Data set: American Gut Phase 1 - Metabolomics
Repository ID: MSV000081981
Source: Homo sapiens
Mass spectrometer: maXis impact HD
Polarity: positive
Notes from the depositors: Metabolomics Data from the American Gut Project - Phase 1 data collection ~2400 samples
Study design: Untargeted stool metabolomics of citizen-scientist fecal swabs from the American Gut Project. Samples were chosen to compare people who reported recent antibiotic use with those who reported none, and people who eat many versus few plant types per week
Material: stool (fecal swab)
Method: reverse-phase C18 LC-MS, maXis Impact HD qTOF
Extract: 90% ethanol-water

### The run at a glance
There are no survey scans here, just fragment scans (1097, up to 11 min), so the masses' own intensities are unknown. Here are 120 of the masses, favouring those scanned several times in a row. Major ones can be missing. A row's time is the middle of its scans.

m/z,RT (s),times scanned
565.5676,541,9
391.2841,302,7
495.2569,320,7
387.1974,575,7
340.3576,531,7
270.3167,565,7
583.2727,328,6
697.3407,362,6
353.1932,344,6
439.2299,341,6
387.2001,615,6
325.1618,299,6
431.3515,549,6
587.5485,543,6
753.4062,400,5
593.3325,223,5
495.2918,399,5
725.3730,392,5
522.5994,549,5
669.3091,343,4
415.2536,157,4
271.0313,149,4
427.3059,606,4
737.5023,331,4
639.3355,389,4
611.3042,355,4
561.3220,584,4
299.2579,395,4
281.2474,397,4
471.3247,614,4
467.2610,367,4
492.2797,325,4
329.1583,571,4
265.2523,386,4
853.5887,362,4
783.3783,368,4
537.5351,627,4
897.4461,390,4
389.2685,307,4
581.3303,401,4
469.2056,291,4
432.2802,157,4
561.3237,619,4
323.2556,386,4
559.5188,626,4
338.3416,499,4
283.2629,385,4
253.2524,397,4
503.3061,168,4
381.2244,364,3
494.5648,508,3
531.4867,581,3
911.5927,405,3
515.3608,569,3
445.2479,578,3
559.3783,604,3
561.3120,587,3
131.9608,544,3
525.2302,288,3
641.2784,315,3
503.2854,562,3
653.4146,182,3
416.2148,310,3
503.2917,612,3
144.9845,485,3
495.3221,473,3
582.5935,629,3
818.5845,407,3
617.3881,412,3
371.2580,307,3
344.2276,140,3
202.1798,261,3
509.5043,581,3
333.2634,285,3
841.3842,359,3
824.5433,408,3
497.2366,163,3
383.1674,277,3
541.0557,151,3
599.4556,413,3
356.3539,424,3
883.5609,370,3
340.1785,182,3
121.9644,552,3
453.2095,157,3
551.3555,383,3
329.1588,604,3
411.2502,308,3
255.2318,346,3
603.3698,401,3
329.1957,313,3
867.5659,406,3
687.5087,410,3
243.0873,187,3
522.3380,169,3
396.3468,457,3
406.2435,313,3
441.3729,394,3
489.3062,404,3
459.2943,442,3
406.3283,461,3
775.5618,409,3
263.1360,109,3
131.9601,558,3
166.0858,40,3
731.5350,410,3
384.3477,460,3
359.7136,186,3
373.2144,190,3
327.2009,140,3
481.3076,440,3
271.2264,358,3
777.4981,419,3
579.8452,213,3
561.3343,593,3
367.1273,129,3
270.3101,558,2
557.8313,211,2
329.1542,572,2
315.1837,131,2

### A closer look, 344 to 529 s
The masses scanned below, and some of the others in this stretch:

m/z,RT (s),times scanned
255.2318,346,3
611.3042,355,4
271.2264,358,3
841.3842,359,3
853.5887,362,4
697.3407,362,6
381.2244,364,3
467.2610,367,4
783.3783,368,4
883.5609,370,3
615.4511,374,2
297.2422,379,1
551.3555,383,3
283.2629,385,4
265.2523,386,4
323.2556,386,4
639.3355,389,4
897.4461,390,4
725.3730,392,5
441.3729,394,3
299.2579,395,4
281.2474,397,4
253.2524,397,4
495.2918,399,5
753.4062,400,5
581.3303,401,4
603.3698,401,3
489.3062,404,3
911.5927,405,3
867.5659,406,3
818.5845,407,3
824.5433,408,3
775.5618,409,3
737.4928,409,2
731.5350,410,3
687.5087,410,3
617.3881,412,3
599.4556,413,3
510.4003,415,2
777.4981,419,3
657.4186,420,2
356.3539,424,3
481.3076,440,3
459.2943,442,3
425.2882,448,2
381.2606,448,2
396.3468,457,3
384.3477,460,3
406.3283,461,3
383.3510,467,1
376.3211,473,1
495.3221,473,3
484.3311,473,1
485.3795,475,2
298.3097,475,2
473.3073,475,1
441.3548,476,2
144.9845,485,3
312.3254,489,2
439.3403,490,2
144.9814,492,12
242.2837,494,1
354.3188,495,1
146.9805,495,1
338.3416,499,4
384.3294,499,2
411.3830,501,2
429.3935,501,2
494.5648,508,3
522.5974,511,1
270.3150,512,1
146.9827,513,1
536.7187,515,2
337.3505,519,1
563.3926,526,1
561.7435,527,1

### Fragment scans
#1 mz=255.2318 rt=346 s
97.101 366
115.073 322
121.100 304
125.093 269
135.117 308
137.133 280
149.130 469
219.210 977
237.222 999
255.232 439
Ion formula C16H31O2+; adduct and structure open.
Peak assignments:
- 97.101 C7H13+
- 121.100 C9H13+
- 135.117 C10H15+
- 137.133 C10H17+
- 219.210 C16H27+ loss of 2 H2O
- 237.222 C16H29O+ loss of H2O
- 255.232 C16H31O2+ (precursor)

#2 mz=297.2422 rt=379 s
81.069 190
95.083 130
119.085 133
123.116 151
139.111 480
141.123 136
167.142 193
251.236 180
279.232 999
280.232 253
Ion formula C18H33O3+; adduct and structure open.
Peak assignments:
- 81.069 C6H9+
- 119.085 C9H11+
- 123.116 C9H15+
- 139.111 C9H15O+
- 167.142 C11H19O+
- 251.236 C17H31O+ loss of CH2O2
- 279.232 C18H31O2+ loss of H2O

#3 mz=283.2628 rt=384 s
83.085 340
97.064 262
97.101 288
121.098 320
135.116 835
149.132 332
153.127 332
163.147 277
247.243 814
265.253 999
Ion formula C18H35O2+; adduct and structure open.
Peak assignments:
- 83.085 C6H11+
- 97.064 C6H9O+
- 97.101 C7H13+
- 135.116 C10H15+
- 149.132 C11H17+
- 153.127 C10H17O+
- 265.253 C18H33O+ loss of H2O

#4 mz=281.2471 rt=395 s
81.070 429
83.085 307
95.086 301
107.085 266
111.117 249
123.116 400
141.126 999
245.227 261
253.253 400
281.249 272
Ion formula C18H33O2+; adduct and structure open.
Peak assignments:
- 81.070 C6H9+
- 83.085 C6H11+
- 95.086 C7H11+
- 107.085 C8H11+
- 111.117 C8H15+
- 123.116 C9H15+
- 141.126 C9H17O+
- 245.227 C18H29+ loss of 2 H2O
- 253.253 C17H33O+ loss of CO
- 281.249 C18H33O2+ (precursor)

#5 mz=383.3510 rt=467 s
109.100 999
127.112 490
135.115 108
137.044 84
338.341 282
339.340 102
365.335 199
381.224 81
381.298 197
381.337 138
Ion formula C24H47O3+; adduct and structure open. A better scan would help confirm this.
Peak assignments:
- 109.100 C8H13+
- 127.112 C8H15O+

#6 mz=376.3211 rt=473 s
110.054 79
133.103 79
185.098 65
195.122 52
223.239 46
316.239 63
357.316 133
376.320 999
Tentative composition C24H42NO2+.

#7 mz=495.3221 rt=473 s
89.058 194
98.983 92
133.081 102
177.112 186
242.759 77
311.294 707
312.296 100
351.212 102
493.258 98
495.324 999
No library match. No confident formula.

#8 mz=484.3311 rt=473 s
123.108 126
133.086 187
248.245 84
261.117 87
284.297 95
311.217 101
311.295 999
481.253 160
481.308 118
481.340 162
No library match. No confident formula. Small ions: 133.086 C6H13O3+. Often a marker: 133.086 (polyethylene glycol unit); isomers are possible.

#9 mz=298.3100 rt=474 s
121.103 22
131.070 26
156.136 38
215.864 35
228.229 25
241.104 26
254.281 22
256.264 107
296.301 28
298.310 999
Ion formula C19H40NO+; adduct and structure open.

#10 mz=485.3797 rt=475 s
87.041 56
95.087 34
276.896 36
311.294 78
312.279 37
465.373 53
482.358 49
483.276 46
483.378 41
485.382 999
Tentative composition C26H54NaO6+. This ion alone may not settle the call.

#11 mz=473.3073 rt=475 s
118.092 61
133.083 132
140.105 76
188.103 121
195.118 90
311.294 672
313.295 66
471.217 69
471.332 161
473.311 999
Tentative composition C25H45O8+. A better scan would help confirm this.
Peak assignments:
- 311.294 C20H39O2+
- 473.311 C25H45O8+ (precursor)

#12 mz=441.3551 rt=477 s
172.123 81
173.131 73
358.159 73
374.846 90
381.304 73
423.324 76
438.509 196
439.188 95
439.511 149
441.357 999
Tentative composition C26H49O5+. A better scan would help confirm this.

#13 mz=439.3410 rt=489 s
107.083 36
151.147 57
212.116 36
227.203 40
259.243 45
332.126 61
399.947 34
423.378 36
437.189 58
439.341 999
Ion formula C24H48NaO5+; adduct and structure open. This ion alone may not settle the call.

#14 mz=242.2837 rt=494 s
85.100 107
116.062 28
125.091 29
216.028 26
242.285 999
Ion formula C16H36N+; adduct and structure open.

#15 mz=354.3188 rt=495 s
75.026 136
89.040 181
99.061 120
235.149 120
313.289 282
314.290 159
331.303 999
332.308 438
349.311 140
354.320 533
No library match. No confident formula.

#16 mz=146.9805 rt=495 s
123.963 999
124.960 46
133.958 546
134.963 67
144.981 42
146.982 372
Reads as inorganic or metal-containing ion. A better scan would help confirm this.

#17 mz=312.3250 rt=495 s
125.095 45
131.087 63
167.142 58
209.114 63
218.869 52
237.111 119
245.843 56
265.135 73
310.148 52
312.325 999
Ion formula C20H42NO+; adduct and structure open. A better scan would help confirm this.

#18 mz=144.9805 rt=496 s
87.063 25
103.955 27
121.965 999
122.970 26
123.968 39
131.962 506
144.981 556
Reads as inorganic or metal-containing ion.

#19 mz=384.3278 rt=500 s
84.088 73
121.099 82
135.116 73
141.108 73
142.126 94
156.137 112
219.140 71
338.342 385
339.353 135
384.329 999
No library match. No confident formula. Small ions: 135.116 C10H15+.

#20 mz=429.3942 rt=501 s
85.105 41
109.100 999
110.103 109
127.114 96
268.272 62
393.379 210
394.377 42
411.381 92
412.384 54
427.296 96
Ion formula C26H53O4+; adduct and structure open. A better scan would help confirm this.
Peak assignments:
- 109.100 C8H13+
- 411.381 C26H51O3+ loss of H2O

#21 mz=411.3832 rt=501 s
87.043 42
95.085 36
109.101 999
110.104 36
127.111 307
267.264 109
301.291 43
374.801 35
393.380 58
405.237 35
Tentative composition C26H51O3+. A better scan would help confirm this.
Peak assignments:
- 87.043 C4H7O2+
- 109.101 C8H13+
- 127.111 C8H15O+

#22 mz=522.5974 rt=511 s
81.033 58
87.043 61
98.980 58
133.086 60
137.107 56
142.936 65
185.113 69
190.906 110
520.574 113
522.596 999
Tentative composition C36H76N+.

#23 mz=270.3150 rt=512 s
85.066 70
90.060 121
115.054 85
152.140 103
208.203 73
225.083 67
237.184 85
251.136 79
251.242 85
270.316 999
Tentative composition C18H40N+.

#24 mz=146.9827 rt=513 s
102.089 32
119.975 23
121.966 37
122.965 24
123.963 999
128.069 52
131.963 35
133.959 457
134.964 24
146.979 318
Reads as inorganic or metal-containing ion.

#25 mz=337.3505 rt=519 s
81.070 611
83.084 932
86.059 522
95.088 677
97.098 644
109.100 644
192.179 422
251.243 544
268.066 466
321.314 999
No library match. No confident formula. Small ions: 86.059 C4H8NO+, 83.084 C6H11+, 81.070 C6H9+.

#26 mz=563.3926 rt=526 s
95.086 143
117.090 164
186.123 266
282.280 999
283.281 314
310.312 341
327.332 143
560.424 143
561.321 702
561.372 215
Tentative composition C33H55O7+. A better scan would help confirm this. Much of the strong signal is not assigned to this ion.

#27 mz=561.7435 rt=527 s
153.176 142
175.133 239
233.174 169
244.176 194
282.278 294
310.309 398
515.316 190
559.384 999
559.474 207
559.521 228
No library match. No confident formula.

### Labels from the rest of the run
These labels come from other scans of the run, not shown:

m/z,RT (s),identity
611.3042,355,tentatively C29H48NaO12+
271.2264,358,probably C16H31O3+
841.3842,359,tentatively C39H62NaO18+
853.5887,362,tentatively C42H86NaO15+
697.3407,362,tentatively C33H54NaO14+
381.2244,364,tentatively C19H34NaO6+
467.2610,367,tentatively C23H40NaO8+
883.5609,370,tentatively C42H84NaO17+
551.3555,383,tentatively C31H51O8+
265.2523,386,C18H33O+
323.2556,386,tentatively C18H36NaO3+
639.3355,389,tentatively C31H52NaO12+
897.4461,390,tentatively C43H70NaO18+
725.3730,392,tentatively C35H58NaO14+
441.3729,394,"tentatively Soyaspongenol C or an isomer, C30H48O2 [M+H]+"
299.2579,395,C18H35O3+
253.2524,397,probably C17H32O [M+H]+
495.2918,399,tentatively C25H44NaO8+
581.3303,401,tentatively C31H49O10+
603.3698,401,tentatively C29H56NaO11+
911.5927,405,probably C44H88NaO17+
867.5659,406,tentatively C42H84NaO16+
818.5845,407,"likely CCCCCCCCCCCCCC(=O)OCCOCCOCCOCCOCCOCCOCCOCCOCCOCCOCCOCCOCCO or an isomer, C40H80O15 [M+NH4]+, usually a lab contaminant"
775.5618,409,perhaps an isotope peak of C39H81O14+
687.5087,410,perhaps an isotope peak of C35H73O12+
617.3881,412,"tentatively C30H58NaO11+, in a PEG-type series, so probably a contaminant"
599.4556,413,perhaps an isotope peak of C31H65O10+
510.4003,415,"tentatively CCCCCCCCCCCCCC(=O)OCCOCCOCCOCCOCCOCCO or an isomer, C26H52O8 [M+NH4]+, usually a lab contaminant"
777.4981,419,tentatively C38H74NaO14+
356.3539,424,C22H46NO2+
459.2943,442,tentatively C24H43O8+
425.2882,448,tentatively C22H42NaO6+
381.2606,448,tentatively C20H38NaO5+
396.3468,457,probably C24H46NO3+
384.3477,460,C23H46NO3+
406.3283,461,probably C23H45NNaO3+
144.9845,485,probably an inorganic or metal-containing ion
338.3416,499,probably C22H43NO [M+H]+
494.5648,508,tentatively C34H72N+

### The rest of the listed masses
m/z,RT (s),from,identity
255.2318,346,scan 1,C16H31O2+
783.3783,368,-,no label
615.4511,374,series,"likely an ethoxylated polymer, one of a series with steps of C2H4O"
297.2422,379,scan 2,C18H33O3+
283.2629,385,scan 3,C18H35O2+
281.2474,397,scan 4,C18H33O2+
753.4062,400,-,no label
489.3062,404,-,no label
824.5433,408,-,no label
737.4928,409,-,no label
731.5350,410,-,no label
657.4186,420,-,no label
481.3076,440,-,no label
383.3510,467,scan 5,probably C24H47O3+
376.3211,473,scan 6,tentatively C24H42NO2+
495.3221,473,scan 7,no label
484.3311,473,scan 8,no label
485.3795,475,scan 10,tentatively C26H54NaO6+
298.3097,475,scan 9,probably C19H40NO+
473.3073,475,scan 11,tentatively C25H45O8+
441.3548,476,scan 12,tentatively C26H49O5+
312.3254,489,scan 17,probably C20H42NO+
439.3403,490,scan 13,probably C24H48NaO5+
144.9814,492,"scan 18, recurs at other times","probably an inorganic or metal-containing ion (perhaps background, or a peak's tail)"
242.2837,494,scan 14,probably C16H36N+
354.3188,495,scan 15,no label
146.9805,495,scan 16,probably an inorganic or metal-containing ion
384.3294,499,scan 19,no label
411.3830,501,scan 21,tentatively C26H51O3+
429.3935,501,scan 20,probably C26H53O4+
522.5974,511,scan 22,tentatively C36H76N+
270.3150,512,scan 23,tentatively C18H40N+
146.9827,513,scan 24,probably an inorganic or metal-containing ion
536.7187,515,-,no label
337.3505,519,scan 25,no label
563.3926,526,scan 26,tentatively C33H55O7+ (the spectrum may be mixed)
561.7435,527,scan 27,no label